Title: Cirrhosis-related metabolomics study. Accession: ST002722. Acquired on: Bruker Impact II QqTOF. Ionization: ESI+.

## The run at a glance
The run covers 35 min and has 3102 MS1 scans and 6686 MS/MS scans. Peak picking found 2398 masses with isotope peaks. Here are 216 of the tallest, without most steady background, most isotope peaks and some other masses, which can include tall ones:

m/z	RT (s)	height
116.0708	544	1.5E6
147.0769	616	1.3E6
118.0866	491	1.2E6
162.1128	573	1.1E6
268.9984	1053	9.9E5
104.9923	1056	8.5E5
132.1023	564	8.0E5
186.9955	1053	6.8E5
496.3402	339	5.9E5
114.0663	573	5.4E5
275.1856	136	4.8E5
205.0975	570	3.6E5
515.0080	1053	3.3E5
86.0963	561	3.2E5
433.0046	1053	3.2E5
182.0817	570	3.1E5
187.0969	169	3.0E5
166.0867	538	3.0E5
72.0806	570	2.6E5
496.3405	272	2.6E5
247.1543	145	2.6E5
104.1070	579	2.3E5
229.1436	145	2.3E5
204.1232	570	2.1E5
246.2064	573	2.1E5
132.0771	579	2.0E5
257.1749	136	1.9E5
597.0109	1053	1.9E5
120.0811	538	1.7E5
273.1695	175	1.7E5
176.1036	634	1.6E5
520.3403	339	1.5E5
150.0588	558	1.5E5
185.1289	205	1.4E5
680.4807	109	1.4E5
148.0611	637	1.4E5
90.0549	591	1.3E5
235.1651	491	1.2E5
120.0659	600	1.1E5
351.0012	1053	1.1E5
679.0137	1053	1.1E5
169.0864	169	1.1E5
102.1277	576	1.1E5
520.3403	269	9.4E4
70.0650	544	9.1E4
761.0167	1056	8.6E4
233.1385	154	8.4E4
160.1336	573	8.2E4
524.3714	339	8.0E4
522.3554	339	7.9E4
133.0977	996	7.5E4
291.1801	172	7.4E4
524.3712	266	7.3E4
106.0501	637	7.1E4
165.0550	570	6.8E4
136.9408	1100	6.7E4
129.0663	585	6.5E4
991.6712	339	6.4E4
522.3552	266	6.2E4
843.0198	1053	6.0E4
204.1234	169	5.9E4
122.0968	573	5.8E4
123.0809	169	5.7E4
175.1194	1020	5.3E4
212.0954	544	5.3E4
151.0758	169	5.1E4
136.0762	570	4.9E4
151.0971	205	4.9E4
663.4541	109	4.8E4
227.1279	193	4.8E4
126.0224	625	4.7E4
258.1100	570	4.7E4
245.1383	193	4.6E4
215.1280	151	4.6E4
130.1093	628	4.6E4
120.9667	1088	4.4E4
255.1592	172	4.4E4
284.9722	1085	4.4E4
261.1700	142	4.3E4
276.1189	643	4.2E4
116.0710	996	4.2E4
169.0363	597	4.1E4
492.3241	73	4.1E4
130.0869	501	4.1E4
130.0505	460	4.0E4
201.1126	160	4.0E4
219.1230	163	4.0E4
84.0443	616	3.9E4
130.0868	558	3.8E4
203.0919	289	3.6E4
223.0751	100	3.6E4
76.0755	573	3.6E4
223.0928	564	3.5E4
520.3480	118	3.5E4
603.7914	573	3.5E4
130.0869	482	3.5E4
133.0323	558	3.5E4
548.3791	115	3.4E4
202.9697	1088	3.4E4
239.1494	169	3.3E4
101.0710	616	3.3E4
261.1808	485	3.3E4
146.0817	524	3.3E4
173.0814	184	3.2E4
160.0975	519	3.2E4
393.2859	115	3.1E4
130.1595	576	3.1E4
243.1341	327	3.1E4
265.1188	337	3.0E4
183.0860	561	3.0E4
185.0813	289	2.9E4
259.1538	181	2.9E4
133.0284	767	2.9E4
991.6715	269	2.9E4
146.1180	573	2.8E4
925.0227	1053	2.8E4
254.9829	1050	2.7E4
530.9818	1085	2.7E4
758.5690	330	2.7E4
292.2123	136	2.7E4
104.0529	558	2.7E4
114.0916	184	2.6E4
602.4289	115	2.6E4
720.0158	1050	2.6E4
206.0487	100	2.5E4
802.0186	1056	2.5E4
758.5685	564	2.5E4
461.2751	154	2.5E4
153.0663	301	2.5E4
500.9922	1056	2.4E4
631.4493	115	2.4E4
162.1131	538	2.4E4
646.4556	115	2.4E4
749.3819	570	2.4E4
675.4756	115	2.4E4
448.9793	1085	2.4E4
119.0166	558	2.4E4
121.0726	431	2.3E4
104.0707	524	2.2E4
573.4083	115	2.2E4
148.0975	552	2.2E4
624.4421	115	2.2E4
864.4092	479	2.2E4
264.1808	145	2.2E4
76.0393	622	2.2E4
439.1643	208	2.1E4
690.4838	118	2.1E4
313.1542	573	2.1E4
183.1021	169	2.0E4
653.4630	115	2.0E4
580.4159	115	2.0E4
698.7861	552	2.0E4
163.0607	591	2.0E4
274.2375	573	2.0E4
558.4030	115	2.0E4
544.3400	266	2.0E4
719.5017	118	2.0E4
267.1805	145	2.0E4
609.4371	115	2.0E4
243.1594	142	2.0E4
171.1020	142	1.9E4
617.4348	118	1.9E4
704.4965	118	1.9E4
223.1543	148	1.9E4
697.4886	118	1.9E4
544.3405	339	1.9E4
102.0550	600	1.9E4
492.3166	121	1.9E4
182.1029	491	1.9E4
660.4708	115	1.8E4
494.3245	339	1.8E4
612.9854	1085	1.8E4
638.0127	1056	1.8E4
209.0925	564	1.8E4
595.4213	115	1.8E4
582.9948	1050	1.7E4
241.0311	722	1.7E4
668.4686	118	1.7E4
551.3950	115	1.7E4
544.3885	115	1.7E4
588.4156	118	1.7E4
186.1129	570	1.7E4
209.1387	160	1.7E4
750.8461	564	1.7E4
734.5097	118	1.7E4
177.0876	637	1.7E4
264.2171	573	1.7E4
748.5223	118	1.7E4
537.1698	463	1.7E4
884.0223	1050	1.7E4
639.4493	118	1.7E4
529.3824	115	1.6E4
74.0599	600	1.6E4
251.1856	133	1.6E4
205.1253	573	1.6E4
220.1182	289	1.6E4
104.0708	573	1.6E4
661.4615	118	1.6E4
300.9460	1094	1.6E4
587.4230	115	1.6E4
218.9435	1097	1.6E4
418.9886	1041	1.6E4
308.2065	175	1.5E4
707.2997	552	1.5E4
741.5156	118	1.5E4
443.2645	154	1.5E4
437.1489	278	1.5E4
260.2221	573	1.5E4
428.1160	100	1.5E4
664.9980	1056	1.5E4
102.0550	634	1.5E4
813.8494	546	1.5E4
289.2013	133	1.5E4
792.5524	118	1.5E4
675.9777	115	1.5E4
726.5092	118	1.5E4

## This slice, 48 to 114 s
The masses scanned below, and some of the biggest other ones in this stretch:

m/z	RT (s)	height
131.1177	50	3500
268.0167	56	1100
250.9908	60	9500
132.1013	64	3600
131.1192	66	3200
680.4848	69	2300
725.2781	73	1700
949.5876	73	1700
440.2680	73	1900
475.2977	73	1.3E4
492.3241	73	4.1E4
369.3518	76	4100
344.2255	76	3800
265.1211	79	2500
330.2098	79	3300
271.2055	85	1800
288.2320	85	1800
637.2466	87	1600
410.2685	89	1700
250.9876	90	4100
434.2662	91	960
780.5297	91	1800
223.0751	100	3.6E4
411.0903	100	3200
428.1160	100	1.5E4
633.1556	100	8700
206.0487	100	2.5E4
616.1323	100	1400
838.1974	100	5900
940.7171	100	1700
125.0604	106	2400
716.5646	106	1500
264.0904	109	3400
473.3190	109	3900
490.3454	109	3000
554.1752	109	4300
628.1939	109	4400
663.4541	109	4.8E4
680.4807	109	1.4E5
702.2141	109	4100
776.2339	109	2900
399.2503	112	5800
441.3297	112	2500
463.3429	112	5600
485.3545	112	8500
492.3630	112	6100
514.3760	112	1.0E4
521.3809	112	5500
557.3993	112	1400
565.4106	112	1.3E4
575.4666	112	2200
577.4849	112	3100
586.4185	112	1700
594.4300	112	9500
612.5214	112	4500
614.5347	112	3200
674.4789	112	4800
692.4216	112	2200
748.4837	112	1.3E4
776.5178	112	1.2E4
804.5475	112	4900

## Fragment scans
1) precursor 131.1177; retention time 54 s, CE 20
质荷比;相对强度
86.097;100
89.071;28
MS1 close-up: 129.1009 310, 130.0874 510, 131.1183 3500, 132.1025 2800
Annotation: C6H15N2O+; most likely C6H14N2O as [M+H]+. No structure assigned. A better scan would help confirm this.

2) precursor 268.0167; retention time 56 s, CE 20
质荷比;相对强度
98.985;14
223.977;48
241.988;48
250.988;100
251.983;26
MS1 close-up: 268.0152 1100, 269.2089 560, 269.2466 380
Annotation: Likely inorganic or metal-containing ion.

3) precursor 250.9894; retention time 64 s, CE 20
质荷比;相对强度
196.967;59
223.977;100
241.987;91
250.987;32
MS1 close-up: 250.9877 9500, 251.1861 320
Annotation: Likely inorganic or metal-containing ion.

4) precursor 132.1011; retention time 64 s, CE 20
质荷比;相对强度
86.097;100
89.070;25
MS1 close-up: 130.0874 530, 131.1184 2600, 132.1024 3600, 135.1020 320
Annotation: C6H14NO2+; most likely C6H13NO2 as [M+H]+. No structure assigned. Likely class: Carboxylic acids and derivatives.
Chance of each structure for C6H13NO2 [M+H]+:
Leucine, CC(C)CC(N)C(=O)O 0.13
Isoleucine, CCC(C)C(N)C(=O)O 0.07
something else 0.80

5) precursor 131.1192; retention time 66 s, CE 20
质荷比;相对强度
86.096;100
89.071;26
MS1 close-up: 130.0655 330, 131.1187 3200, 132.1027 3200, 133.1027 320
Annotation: C6H15N2O+; most likely C6H14N2O as [M+H]+. No structure assigned. A better scan would help confirm this.

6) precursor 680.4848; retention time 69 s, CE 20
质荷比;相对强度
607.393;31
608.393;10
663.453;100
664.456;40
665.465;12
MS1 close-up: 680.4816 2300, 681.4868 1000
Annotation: Ion formula probably C42H67NO4P+.

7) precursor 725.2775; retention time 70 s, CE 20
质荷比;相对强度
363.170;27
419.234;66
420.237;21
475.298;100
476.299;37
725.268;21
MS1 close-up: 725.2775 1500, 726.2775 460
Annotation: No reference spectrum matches. Tentative formulas, best first: C33H45N2O16+, score 0.17.

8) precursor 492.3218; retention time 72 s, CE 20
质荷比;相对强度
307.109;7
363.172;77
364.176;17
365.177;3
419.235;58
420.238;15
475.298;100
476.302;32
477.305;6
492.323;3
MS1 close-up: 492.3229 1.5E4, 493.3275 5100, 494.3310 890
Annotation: Likely bis(2,4-ditert-butylphenyl) hydrogen phosphate, CC(C)(C)c1ccc(OP(=O)(O)Oc2ccc(C(C)(C)C)cc2C(C)(C)C)c(C(C)(C)C)c1 (C28H43O4P, [M+NH4]+). Likely class: Organic phosphoric acids and derivatives.
Chance of each structure for C28H43O4P [M+NH4]+:
bis(2,4-ditert-butylphenyl) hydrogen phosphate, CC(C)(C)c1ccc(OP(=O)(O)Oc2ccc(C(C)(C)C)cc2C(C)(C)C)c(C(C)(C)C)c1 0.71
something else 0.29

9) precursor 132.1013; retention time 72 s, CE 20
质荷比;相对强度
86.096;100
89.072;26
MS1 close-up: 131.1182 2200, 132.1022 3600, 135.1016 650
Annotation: C6H14NO2+; most likely C6H13NO2 as [M+H]+. No structure assigned. Likely class: Carboxylic acids and derivatives.
Chance of each structure for C6H13NO2 [M+H]+:
Leucine, CC(C)CC(N)C(=O)O 0.13
Isoleucine, CCC(C)C(N)C(=O)O 0.07
something else 0.80

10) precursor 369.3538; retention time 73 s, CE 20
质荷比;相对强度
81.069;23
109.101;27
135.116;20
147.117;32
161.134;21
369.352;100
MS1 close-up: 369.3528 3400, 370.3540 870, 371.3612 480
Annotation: Ion formula probably C27H45+. Likely class: Steroids and steroid derivatives.

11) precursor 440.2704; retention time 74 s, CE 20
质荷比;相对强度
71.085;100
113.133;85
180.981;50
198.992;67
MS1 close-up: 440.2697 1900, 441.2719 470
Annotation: Ion formula C20H42NO7S+; adduct and structure open.

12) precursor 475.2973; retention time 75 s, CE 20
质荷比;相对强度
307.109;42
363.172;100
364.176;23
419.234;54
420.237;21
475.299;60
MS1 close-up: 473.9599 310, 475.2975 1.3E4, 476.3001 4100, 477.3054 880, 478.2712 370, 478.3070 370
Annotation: Comes out with scan 8, and together they fit one molecule, C28H43O4P, as [M+NH4]+ there and [M+H]+ here. Tentatively bis(2,4-ditert-butylphenyl) hydrogen phosphate, CC(C)(C)c1ccc(OP(=O)(O)Oc2ccc(C(C)(C)C)cc2C(C)(C)C)c(C(C)(C)C)c1 (C28H43O4P, [M+H]+). Likely class: Organic phosphoric acids and derivatives.
Chance of each structure for C28H43O4P [M+H]+:
bis(2,4-ditert-butylphenyl) hydrogen phosphate, CC(C)(C)c1ccc(OP(=O)(O)Oc2ccc(C(C)(C)C)cc2C(C)(C)C)c(C(C)(C)C)c1 0.56
something else 0.44

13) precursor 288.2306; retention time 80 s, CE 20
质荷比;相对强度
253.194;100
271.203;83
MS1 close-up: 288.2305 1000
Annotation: Ion formula C19H30NO+; adduct and structure open.

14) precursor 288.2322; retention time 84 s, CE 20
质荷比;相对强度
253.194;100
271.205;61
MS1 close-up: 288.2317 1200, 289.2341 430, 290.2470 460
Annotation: Ion formula C19H30NO+; adduct and structure open.

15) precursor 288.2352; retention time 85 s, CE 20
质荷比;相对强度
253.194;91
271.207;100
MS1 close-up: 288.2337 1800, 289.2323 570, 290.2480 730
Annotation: Ion formula C19H30NO+; adduct and structure open.

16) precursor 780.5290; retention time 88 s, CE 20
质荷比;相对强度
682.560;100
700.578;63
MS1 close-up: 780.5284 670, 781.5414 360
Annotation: C40H78NO11S+; most likely C40H77NO11S as [M+H]+. No structure assigned. A better scan would help confirm this.

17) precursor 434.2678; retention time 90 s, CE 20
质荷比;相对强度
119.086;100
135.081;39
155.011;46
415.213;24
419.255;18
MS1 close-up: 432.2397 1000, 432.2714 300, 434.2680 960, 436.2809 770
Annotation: Ion formula probably C21H41NO6P+. Another ion of the same compound would help confirm this.

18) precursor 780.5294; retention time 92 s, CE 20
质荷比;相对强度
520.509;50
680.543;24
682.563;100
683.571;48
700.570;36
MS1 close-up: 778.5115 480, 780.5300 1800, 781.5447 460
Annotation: C40H78NO11S+; most likely C40H77NO11S as [M+H]+. No structure assigned. Likely class: Sphingolipids.

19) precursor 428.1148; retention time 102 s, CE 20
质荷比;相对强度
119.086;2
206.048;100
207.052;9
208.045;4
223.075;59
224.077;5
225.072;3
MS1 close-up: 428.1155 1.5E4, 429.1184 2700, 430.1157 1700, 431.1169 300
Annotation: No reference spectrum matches. Tentative formulas, best first: C17H22N3O8S+, score 0.10; C13H22N3O13+, score 0.08.

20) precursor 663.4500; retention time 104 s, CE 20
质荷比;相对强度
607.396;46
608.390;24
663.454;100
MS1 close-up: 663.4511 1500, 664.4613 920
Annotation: [M+H]+ of C42H63O4P; probably Tris(2,4-di-tert-butylphenyl)phosphate, CC(C)(C)c1ccc(OP(=O)(Oc2ccc(C(C)(C)C)cc2C(C)(C)C)Oc2ccc(C(C)(C)C)cc2C(C)(C)C)c(C(C)(C)C)c1 or a near isomer. Likely class: Organic phosphoric acids and derivatives. A better scan would help confirm this.
Chance of each structure for C42H63O4P [M+H]+:
Tris(2,4-di-tert-butylphenyl)phosphate, CC(C)(C)c1ccc(OP(=O)(Oc2ccc(C(C)(C)C)cc2C(C)(C)C)Oc2ccc(C(C)(C)C)cc2C(C)(C)C)c(C(C)(C)C)c1 0.42
tris[3,5-di(butan-2-yl)phenyl] phosphate, CCC(C)c1cc(OP(=O)(Oc2cc(C(C)CC)cc(C(C)CC)c2)Oc2cc(C(C)CC)cc(C(C)CC)c2)cc(C(C)CC)c1 0.07
tris(2,6-ditert-butylphenyl) phosphate, CC(C)(C)c1cccc(C(C)(C)C)c1OP(=O)(Oc1c(C(C)(C)C)cccc1C(C)(C)C)Oc1c(C(C)(C)C)cccc1C(C)(C)C 0.05
CC(C)(C)c1cc(OP(=O)(Oc2ccc(C(C)(C)C)cc2C(C)(C)C)Oc2ccc(C(C)(C)C)cc2C(C)(C)C)cc(C(C)(C)C)c1 0.03
tris(2,5-ditert-butylphenyl) phosphate, CC(C)(C)c1ccc(C(C)(C)C)c(OP(=O)(Oc2cc(C(C)(C)C)ccc2C(C)(C)C)Oc2cc(C(C)(C)C)ccc2C(C)(C)C)c1 0.03
something else 0.40

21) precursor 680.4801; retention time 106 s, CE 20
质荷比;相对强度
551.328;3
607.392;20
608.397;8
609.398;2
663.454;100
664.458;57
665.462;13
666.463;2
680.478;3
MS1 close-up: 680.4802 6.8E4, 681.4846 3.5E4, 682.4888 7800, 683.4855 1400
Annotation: Appears at about the same time as scan 20, and together they fit one molecule, C42H63O4P, as [M+H]+ there and [M+NH4]+ here. Likely Tris(2,4-di-tert-butylphenyl)phosphate, CC(C)(C)c1ccc(OP(=O)(Oc2ccc(C(C)(C)C)cc2C(C)(C)C)Oc2ccc(C(C)(C)C)cc2C(C)(C)C)c(C(C)(C)C)c1 (C42H63O4P, [M+NH4]+). Likely class: Organic phosphoric acids and derivatives. Another ion of the same compound would help confirm this.

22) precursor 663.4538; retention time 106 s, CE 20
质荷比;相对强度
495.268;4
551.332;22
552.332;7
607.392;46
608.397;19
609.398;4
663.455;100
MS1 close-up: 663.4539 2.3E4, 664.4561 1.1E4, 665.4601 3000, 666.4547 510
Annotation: Ion formula C42H64O4P+; adduct and structure open. Likely class: Organic phosphoric acids and derivatives.

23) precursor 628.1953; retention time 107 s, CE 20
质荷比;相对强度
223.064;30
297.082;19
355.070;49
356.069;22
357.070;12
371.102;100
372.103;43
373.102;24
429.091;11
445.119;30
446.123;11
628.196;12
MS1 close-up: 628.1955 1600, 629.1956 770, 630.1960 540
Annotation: Likely siloxane background ion.

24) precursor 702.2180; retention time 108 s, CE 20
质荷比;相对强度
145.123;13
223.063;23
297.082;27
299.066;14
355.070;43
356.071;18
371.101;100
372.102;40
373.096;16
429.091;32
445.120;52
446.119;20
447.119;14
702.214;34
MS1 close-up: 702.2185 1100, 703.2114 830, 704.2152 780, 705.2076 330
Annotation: Likely siloxane background ion.

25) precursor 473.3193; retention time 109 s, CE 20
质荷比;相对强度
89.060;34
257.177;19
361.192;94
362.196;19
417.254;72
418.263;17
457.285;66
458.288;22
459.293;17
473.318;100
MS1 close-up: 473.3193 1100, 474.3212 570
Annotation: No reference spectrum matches. No formula scored well. Neutral losses: C4H8 to 417.254. Small ions: 89.060 C4H9O2+. Commonly read as 89.060 (polyethylene glycol unit), though other structures fit.

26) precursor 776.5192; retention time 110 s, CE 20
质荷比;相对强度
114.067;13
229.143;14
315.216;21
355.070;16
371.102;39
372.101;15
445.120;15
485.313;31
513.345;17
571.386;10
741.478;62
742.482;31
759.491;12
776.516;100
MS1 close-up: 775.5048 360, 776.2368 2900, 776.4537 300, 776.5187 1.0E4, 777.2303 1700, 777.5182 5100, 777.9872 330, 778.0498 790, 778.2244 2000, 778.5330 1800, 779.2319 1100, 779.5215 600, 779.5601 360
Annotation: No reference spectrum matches. No formula scored well. Neutral losses: NH3 to 759.491, H2O + NH3 to 741.478.

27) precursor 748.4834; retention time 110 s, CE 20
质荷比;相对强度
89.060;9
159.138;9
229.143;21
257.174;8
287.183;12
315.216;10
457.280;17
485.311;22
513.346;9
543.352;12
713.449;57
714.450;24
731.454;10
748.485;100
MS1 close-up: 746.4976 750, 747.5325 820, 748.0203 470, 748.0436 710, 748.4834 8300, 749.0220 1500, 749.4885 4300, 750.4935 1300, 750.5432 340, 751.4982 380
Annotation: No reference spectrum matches. Tentative formulas, best first: C38H70NO13+, score 0.36; C45H66NO8+, score 0.16. Neutral losses: NH3 to 731.454, H2O + NH3 to 713.449. Small ions: 89.060 C4H9O2+. Commonly read as 89.060 (polyethylene glycol unit), though other structures fit.

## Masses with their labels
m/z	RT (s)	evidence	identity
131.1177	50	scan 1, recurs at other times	probably C6H14N2O [M+H]+ (perhaps background, or a peak's tail)
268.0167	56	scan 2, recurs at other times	probably an inorganic or metal-containing ion (perhaps background, or a peak's tail)
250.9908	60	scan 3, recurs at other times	probably an inorganic or metal-containing ion (perhaps background, or a peak's tail)
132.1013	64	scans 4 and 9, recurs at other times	probably C6H13NO2 [M+H]+ (perhaps background, or a peak's tail)
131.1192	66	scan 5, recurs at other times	probably C6H14N2O [M+H]+ (perhaps background, or a peak's tail)
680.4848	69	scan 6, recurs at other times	tentatively C42H67NO4P+ (perhaps background, or a peak's tail)
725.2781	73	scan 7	unknown
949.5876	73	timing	probably [2M+H]+ of the molecule that gives 492.3241 (C28H43O4P), usually a lab contaminant
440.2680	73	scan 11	C20H42NO7S+
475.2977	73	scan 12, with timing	probably [M+H]+ of the molecule that gives 492.3241 (C28H43O4P), usually a lab contaminant
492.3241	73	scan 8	likely bis(2,4-ditert-butylphenyl) hydrogen phosphate, C28H43O4P [M+NH4]+, usually a lab contaminant
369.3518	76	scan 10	tentatively C27H45+
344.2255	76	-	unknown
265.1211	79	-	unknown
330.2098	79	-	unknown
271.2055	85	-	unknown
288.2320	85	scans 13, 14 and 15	C19H30NO+
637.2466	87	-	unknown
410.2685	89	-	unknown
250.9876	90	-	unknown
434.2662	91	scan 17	tentatively C21H41NO6P+
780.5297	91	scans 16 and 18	probably C40H77NO11S [M+H]+
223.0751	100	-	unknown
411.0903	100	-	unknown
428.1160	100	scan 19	unknown
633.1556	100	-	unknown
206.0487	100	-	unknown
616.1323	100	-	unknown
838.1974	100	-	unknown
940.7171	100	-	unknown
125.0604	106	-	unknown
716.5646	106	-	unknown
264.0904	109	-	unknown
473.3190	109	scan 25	unknown
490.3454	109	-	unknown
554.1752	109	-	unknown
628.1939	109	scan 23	probably a siloxane background ion
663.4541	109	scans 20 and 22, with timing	probably [M+H]+ of the molecule that gives 680.4807 (likely Tris(2,4-di-tert-butylphenyl)phosphate), usually a lab contaminant
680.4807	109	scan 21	likely Tris(2,4-di-tert-butylphenyl)phosphate, C42H63O4P [M+NH4]+, usually a lab contaminant
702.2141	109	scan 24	probably a siloxane background ion
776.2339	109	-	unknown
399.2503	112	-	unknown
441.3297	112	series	likely a PEG-type polymer or detergent, one of a series with steps of C2H4O
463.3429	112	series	likely a PEG-type polymer or detergent, one of a series with steps of C2H4O
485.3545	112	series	likely a PEG-type polymer or detergent, one of a series with steps of C2H4O
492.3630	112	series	likely a PEG-type polymer or detergent, one of a series with steps of C2H4O
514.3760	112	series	likely a PEG-type polymer or detergent, one of a series with steps of C2H4O
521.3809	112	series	likely a PEG-type polymer or detergent, one of a series with steps of C2H4O
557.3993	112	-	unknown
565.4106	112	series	likely a PEG-type polymer or detergent, one of a series with steps of C2H4O
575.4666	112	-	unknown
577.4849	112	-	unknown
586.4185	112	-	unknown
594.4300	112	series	likely a PEG-type polymer or detergent, one of a series with steps of C2H4O
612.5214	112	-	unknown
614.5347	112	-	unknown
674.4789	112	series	likely a PEG-type polymer or detergent, one of a series with steps of C2H4O
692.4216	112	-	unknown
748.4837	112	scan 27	unknown
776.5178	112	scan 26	unknown
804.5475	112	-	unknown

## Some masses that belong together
- At 73 s, 3 masses probably come from one molecule, likely bis(2,4-ditert-butylphenyl) hydrogen phosphate (C28H43O4P), usually a lab contaminant: 492.3241 [M+NH4]+, 475.2977 [M+H]+ and 949.5876 [2M+H]+.
- At 109 s, 2 masses probably come from one molecule, likely Tris(2,4-di-tert-butylphenyl)phosphate (C42H63O4P), usually a lab contaminant: 680.4807 [M+NH4]+ and 663.4541 [M+H]+.